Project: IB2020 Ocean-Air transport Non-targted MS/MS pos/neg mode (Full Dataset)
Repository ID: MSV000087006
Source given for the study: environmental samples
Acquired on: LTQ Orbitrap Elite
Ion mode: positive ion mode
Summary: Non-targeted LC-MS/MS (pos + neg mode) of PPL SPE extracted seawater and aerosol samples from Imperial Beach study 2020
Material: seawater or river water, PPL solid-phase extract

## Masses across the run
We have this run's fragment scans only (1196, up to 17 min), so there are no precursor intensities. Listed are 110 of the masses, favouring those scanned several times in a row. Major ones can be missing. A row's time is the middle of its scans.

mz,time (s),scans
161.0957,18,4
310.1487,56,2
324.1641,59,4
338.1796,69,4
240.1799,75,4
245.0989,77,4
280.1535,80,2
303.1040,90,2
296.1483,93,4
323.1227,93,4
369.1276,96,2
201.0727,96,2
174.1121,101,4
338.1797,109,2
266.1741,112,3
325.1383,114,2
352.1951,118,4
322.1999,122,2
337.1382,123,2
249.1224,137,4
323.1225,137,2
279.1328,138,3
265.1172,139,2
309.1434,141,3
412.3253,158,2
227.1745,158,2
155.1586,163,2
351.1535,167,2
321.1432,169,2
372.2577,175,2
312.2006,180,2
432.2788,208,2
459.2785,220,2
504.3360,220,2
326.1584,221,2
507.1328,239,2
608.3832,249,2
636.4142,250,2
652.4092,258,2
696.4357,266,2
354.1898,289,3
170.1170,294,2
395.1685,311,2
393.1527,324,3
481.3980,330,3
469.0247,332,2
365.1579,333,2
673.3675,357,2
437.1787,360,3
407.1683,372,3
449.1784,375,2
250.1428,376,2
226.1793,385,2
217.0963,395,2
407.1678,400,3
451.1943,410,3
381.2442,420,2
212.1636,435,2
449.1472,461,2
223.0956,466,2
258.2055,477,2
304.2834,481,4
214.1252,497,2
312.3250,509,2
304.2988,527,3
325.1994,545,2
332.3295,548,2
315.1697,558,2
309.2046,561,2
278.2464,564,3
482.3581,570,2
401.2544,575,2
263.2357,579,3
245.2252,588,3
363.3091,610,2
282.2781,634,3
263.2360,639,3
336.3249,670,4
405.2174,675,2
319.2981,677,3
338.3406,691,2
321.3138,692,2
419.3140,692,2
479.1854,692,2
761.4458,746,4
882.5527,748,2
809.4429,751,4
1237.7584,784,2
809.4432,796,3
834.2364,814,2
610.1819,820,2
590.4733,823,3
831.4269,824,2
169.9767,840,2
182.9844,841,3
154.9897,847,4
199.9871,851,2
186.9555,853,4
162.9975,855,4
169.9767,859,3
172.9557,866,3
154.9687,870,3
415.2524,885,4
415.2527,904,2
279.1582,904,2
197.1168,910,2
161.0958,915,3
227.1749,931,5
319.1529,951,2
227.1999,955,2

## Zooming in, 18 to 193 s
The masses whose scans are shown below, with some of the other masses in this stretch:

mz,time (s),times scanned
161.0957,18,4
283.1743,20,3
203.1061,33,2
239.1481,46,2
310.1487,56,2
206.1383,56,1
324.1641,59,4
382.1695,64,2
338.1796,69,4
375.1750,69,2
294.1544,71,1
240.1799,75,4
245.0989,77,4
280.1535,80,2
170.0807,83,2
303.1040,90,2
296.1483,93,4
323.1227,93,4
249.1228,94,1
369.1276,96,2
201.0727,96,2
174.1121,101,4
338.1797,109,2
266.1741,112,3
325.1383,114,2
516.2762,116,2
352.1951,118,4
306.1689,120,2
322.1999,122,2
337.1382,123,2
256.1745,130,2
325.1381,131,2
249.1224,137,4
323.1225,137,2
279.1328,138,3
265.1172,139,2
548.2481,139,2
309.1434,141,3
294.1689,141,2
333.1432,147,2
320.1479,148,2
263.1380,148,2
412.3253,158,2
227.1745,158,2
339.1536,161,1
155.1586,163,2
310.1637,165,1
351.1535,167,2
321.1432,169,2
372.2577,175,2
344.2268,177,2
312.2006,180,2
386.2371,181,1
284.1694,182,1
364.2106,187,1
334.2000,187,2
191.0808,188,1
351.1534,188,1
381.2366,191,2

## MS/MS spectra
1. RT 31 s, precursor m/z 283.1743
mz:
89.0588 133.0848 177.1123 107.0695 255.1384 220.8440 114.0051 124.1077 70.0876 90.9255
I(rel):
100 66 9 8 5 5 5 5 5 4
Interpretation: [M+H]+ of C12H26O7; probably Hexaethylene glycol, OCCOCCOCCOCCOCCOCCO or a near isomer. Class: Organooxygen compounds.
Peak assignments:
- m/z 89.0588 C4H9O2+
- m/z 107.0695 C4H11O3+
- m/z 133.0848 C6H13O3+
Chance of each structure for C12H26O7 [M+H]+:
- Hexaethylene glycol, OCCOCCOCCOCCOCCOCCO, p=0.44
- other, p=0.56

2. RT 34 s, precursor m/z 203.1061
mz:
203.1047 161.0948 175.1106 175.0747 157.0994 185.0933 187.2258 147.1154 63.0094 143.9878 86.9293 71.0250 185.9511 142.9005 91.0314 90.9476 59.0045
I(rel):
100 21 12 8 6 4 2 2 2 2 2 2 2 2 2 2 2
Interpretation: Composition C13H15O2+; not identified further. A better scan would help confirm this.
Peak assignments:
- m/z 147.1154 C11H15+ (C2O2 lost)
- m/z 157.0994 C12H13+ (CH2O2 lost)
- m/z 161.0948 C11H13O+ (C2H2O lost)
- m/z 175.0747 C11H11O2+ (C2H4 lost)
- m/z 175.1106 C12H15O+ (CO lost)
- m/z 203.1047 C13H15O2+ precursor
Chance of each structure for C13H14O2 [M+H]+:
- 1-(7-ethyl-3-methyl-1-benzofuran-2-yl)ethanone, CCc1cccc2c(C)c(C(C)=O)oc12, p=0.11
- 1-(4,6,7-trimethyl-1-benzofuran-2-yl)ethanone, CC(=O)c1cc2c(C)cc(C)c(C)c2o1, p=0.07
- CC1=CC2CC3C=CC(=O)C3(C)C2C1=O, p=0.06
- other, p=0.76

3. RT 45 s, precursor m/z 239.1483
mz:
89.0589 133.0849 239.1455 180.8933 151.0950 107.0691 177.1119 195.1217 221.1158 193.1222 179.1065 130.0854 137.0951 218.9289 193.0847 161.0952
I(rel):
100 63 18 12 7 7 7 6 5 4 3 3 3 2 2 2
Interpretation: Tentatively pentaethylene glycol, OCCOCCOCCOCCOCCO (C10H22O6, [M+H]+). Class: Organooxygen compounds.
Peak assignments:
- m/z 89.0589 C4H9O2+
- m/z 107.0691 C4H11O3+
- m/z 133.0849 C6H13O3+
- m/z 151.0950 C6H15O4+ (C4H8O2 lost)
- m/z 195.1217 C8H19O5+ (C2H4O lost)
- m/z 239.1455 C10H23O6+ precursor
Chance of each structure for C10H22O6 [M+H]+:
- pentaethylene glycol, OCCOCCOCCOCCOCCO, p=0.60
- other, p=0.40

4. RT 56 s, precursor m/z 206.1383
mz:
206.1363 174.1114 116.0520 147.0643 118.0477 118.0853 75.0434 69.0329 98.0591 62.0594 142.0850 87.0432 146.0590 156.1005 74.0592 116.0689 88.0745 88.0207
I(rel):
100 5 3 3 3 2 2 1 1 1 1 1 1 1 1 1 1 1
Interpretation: Ion formula probably C9H20NO4+.
Peak assignments:
- m/z 62.0594 C2H8NO+
- m/z 69.0329 C4H5O+
- m/z 74.0592 C3H8NO+
- m/z 75.0434 C3H7O2+
- m/z 87.0432 C4H7O2+
- m/z 88.0745 C4H10NO+
- m/z 98.0591 C5H8NO+
- m/z 116.0689 C5H10NO2+ (C4H10O2 lost)
- m/z 118.0853 C5H12NO2+ (C4H8O2 lost)
- m/z 142.0850 C7H12NO2+
- m/z 147.0643 C6H11O4+ (C3H9N lost)
- m/z 156.1005 C8H14NO2+
- m/z 174.1114 C8H16NO3+ (CH4O lost)
- m/z 206.1363 C9H20NO4+ precursor

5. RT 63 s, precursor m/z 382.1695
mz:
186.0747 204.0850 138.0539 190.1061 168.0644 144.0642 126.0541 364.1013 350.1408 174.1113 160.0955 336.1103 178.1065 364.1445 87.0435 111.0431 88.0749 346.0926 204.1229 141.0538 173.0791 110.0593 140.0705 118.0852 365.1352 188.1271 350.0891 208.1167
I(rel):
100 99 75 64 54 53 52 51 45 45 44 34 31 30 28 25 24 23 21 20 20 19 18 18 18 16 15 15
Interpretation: C15H28NO10+; most likely C15H27NO10 as [M+H]+. No structure assigned.
Peak assignments:
- m/z 87.0435 C4H7O2+
- m/z 88.0749 C4H10NO+
- m/z 110.0593 C6H8NO+
- m/z 111.0431 C6H7O2+
- m/z 118.0852 C5H12NO2+
- m/z 126.0541 C6H8NO2+
- m/z 138.0539 C7H8NO2+
- m/z 140.0705 C7H10NO2+
- m/z 141.0538 C7H9O3+
- m/z 144.0642 C6H10NO3+
- m/z 160.0955 C7H14NO3+
- m/z 168.0644 C8H10NO3+
- m/z 173.0791 C8H13O4+
- m/z 174.1113 C8H16NO3+
- m/z 178.1065 C7H16NO4+
- m/z 186.0747 C8H12NO4+
- m/z 188.1271 C9H18NO3+
- m/z 190.1061 C8H16NO4+
- m/z 204.0850 C8H14NO5+
- m/z 208.1167 C8H18NO5+
- m/z 350.1408 C14H24NO9+ (CH4O lost)
Chance of each structure for C15H27NO10 [M+H]+:
- alpha-Fucp-(1->3)-GlcpNAcOMe, COC1OC(CO)C(O)C(OC2OC(C)C(O)C(O)C2O)C1NC(C)=O, p=0.10
- COC1OC(CO)C(OC2OC(C)C(O)C(O)C2O)C(O)C1NC(C)=O, p=0.04
- other, p=0.86

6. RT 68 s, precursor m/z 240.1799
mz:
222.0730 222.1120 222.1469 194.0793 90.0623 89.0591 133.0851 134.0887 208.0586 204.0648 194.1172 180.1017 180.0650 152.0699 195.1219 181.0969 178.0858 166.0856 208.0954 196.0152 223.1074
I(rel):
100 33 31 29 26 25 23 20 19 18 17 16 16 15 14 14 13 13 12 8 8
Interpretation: Composition C10H26NO5+; not identified further. A better scan would help confirm this.

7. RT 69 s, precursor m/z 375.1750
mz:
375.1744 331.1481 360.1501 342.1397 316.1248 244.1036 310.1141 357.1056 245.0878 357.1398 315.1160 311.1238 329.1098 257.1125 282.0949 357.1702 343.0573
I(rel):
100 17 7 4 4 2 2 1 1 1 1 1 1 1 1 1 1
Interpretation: C16H27N2O8+; most likely C16H26N2O8 as [M+H]+. No structure assigned. A better scan would help confirm this.
Peak assignments:
- m/z 244.1036 C10H16N2O5+•
- m/z 315.1160 C13H19N2O7+ (C3H8O lost)
- m/z 316.1248 C13H20N2O7+•
- m/z 331.1481 C14H23N2O7+ (C2H4O lost)
- m/z 342.1397 C15H22N2O7+•
- m/z 360.1501 C15H24N2O8+•
- m/z 375.1744 C16H27N2O8+ precursor

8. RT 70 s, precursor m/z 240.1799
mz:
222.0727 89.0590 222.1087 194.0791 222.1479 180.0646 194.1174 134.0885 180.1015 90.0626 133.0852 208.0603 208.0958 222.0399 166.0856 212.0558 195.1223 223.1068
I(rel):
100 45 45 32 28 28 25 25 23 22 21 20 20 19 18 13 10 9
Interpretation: Composition C10H26NO5+; not identified further. A better scan would help confirm this.

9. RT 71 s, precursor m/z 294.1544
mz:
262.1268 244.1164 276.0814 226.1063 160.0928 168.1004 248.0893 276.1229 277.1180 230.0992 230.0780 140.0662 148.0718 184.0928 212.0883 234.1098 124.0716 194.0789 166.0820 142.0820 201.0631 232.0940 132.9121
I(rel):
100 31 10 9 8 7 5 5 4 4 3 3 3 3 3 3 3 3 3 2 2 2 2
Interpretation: C12H24NO7+; most likely C12H23NO7 as [M+H]+. No structure assigned.
Peak assignments:
- m/z 168.1004 C9H14NO2+
- m/z 226.1063 C11H16NO4+
- m/z 244.1164 C11H18NO5+
- m/z 262.1268 C11H20NO6+ (CH4O lost)
Chance of each structure for C12H23NO7 [M+H]+:
- COC1OC(C)C(NC(=O)C(O)CCO)C(O)C1OC, p=0.08
- COC1OC(CO)C(O)C(O)C1CC1NCC(O)C1O, p=0.07
- other, p=0.85

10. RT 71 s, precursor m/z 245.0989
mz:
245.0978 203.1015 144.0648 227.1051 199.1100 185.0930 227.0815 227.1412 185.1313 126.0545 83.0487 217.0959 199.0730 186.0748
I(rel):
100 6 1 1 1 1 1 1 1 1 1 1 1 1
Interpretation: Low-mass fragments fit 126.0545 C6H8NO2+, 83.0487 C5H7O+.

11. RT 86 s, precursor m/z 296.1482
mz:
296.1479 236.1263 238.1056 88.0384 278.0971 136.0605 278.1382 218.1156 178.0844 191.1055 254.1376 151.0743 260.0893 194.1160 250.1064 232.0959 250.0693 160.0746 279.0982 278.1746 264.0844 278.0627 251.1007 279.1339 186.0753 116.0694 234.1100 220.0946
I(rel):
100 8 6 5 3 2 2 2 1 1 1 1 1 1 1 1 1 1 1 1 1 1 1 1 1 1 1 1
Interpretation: Ion formula probably C15H22NO5+.
Peak assignments:
- m/z 88.0384 C3H6NO2+
- m/z 116.0694 C5H10NO2+
- m/z 151.0743 C9H11O2+
- m/z 160.0746 C10H10NO+
- m/z 178.0844 C10H12NO2+
- m/z 186.0753 C8H12NO4+
- m/z 191.1055 C12H15O2+
- m/z 194.1160 C11H16NO2+
- m/z 218.1156 C13H16NO2+ (C2H6O3 lost)
- m/z 220.0946 C12H14NO3+ (C3H8O2 lost)
- m/z 232.0959 C13H14NO3+
- m/z 234.1100 C13H16NO3+ (C2H6O2 lost)
- m/z 236.1263 C13H18NO3+ (C2H4O2 lost)
- m/z 238.1056 C12H16NO4+ (C3H6O lost)
- m/z 254.1376 C13H20NO4+ (C2H2O lost)
- m/z 296.1479 C15H22NO5+ precursor

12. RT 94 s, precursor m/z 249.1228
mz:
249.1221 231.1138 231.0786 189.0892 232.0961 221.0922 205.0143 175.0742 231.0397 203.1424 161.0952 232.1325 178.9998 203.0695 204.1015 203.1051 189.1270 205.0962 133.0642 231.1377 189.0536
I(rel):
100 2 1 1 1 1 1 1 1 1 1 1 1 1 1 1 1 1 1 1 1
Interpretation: Ion formula probably C13H17N2O3+. A better scan would help confirm this.

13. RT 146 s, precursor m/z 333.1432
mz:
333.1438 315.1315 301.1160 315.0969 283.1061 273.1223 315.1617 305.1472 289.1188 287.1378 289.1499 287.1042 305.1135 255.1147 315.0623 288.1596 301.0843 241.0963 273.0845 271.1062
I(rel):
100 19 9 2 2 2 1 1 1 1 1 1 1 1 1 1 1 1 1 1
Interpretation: C17H21N2O5+; most likely C17H20N2O5 as [M+H]+. No structure assigned.
Peak assignments:
- m/z 283.1061 C16H15N2O3+
- m/z 301.1160 C16H17N2O4+ (CH4O lost)
- m/z 305.1472 C16H21N2O4+ (CO lost)
- m/z 315.1315 C17H19N2O4+ (H2O lost)
- m/z 333.1438 C17H21N2O5+ precursor

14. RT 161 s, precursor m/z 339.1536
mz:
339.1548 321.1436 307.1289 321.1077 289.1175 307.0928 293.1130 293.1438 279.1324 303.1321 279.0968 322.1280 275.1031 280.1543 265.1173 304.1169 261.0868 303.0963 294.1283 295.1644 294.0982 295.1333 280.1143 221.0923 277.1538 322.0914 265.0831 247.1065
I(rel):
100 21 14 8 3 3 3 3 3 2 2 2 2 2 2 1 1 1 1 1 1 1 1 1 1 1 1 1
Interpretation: Neutral losses: 2 H2O to 303.1321, C2H4O2 to 279.1324.

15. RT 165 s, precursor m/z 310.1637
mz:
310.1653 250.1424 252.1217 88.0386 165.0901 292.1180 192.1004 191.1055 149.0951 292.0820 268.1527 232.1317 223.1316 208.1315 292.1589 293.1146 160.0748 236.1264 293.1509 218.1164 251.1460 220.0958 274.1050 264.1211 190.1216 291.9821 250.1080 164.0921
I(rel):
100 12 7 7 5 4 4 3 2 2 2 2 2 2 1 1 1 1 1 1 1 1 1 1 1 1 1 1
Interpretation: Neutral losses: C2H2O to 268.1527, C2H4O2 to 250.1424. Ranked ion formulas (unconfirmed): C16H24NO5+ 0.68. Under C16H24NO5+: assigned product ions: 268.1527 C14H22NO4+, 264.1211 C14H18NO4+, 252.1217 C13H18NO4+, 250.1424 C14H20NO3+, 236.1264 C13H18NO3+, 232.1317 C14H18NO2+, 223.1316 C13H19O3+, 220.0958 C12H14NO3+, 218.1164 C13H16NO2+, 208.1315 C12H18NO2+, 192.1004 C11H14NO2+, 191.1055 C12H15O2+, 190.1216 C12H16NO+, 165.0901 C10H13O2+, 160.0748 C10H10NO+, 149.0951 C10H13O+, 88.0386 C3H6NO2+.

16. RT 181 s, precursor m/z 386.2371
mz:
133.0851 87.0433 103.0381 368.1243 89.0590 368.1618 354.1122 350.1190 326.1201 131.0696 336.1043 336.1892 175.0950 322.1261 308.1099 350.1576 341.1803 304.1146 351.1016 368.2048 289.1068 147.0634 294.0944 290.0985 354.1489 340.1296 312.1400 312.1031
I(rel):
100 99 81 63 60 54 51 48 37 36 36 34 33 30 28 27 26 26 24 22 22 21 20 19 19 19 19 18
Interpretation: C16H36NO9+; most likely C16H32O9 as [M+NH4]+. No structure assigned.

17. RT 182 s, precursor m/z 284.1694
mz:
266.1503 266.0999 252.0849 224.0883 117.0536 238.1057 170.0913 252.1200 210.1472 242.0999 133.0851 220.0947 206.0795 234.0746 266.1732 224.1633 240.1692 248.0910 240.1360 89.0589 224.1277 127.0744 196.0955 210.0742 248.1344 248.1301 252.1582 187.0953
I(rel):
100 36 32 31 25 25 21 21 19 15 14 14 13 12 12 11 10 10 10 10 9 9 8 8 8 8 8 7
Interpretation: Composition C11H26NO7+; not identified further. A better scan would help confirm this.

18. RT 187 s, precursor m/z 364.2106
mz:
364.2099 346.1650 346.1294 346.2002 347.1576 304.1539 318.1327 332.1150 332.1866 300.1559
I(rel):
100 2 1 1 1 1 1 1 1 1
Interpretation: Ion formula probably C20H30NO5+.

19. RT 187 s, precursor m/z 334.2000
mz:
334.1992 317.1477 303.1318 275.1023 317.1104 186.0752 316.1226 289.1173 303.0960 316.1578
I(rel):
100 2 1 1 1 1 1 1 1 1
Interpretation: Composition C19H28NO4+; not identified further. A better scan would help confirm this.

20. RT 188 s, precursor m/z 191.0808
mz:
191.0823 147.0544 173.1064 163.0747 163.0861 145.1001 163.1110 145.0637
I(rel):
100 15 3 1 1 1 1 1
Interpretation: Ranked ion formulas (unconfirmed): C10H11N2O2+ 0.68. If right, neutral C10H10N2O2, [M+H]+. Under C10H11N2O2+: peaks explained: 163.0861 C9H11N2O+, 147.0544 C8H7N2O+.

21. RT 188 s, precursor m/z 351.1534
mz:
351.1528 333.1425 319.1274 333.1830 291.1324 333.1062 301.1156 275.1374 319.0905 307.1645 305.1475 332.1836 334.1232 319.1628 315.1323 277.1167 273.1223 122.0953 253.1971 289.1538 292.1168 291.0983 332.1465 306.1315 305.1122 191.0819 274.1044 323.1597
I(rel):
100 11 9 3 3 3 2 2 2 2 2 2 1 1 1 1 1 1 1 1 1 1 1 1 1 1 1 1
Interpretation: Likely metal adduct ion.

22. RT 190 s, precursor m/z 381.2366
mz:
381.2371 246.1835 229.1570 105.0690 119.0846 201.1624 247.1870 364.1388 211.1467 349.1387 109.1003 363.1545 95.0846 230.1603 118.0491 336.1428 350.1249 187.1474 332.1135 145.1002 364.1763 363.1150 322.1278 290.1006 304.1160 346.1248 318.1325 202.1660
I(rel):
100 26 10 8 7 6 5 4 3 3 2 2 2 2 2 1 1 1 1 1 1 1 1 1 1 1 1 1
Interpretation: Ranked ion formulas (unconfirmed): C20H33N2O5+ 0.83. If right, neutral C20H32N2O5, [M+H]+. Under C20H33N2O5+: assigned product ions: 246.1835 C16H24NO+, 229.1570 C16H21O+, 201.1624 C15H21+, 187.1474 C14H19+, 145.1002 C11H13+, 119.0846 C9H11+, 118.0491 C4H8NO3+, 109.1003 C8H13+, 105.0690 C8H9+, 95.0846 C7H11+.

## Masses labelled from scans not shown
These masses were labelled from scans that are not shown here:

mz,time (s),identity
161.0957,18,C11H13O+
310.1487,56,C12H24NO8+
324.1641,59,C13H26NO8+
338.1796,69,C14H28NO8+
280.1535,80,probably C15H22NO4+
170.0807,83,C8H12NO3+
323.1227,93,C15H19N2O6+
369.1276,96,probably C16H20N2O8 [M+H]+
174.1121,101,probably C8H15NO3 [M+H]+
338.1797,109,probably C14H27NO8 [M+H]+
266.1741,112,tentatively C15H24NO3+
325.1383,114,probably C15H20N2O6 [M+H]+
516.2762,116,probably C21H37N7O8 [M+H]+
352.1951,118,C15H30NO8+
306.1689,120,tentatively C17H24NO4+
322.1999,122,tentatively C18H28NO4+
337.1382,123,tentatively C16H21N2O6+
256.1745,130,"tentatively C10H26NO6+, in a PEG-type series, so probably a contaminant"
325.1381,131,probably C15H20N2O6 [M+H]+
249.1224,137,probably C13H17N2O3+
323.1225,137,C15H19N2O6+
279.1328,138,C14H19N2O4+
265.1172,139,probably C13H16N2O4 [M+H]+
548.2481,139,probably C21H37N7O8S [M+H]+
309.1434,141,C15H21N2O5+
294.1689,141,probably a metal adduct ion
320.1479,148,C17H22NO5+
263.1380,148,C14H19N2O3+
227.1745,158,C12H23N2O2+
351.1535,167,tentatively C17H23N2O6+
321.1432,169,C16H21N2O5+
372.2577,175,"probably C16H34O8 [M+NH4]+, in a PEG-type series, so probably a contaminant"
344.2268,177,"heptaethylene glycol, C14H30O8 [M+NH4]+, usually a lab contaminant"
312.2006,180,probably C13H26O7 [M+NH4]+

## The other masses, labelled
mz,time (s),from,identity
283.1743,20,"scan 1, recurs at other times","likely Hexaethylene glycol or an isomer, C12H26O7 [M+H]+, usually a lab contaminant (perhaps background, or a peak's tail)"
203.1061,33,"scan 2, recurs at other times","probably C13H15O2+ (perhaps background, or a peak's tail)"
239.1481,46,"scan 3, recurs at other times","tentatively pentaethylene glycol, C10H22O6 [M+H]+, usually a lab contaminant (perhaps background, or a peak's tail)"
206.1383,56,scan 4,tentatively C9H20NO4+
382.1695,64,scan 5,probably C15H27NO10 [M+H]+
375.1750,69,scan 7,probably C16H26N2O8 [M+H]+
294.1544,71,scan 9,probably C12H23NO7 [M+H]+
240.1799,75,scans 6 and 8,probably C10H26NO5+
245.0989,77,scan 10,not assigned
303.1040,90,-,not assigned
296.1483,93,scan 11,tentatively C15H22NO5+
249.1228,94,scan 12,tentatively C13H17N2O3+
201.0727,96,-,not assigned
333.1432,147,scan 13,probably C17H20N2O5 [M+H]+
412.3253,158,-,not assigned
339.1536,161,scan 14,not assigned
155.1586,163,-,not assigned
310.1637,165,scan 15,not assigned
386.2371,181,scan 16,"probably C16H32O9 [M+NH4]+, in a PEG-type series, so probably a contaminant"
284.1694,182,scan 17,"probably C11H26NO7+, in a PEG-type series, so probably a contaminant"
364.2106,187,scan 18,tentatively C20H30NO5+
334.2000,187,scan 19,probably C19H28NO4+
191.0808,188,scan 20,not assigned
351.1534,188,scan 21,probably a metal adduct ion
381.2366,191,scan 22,not assigned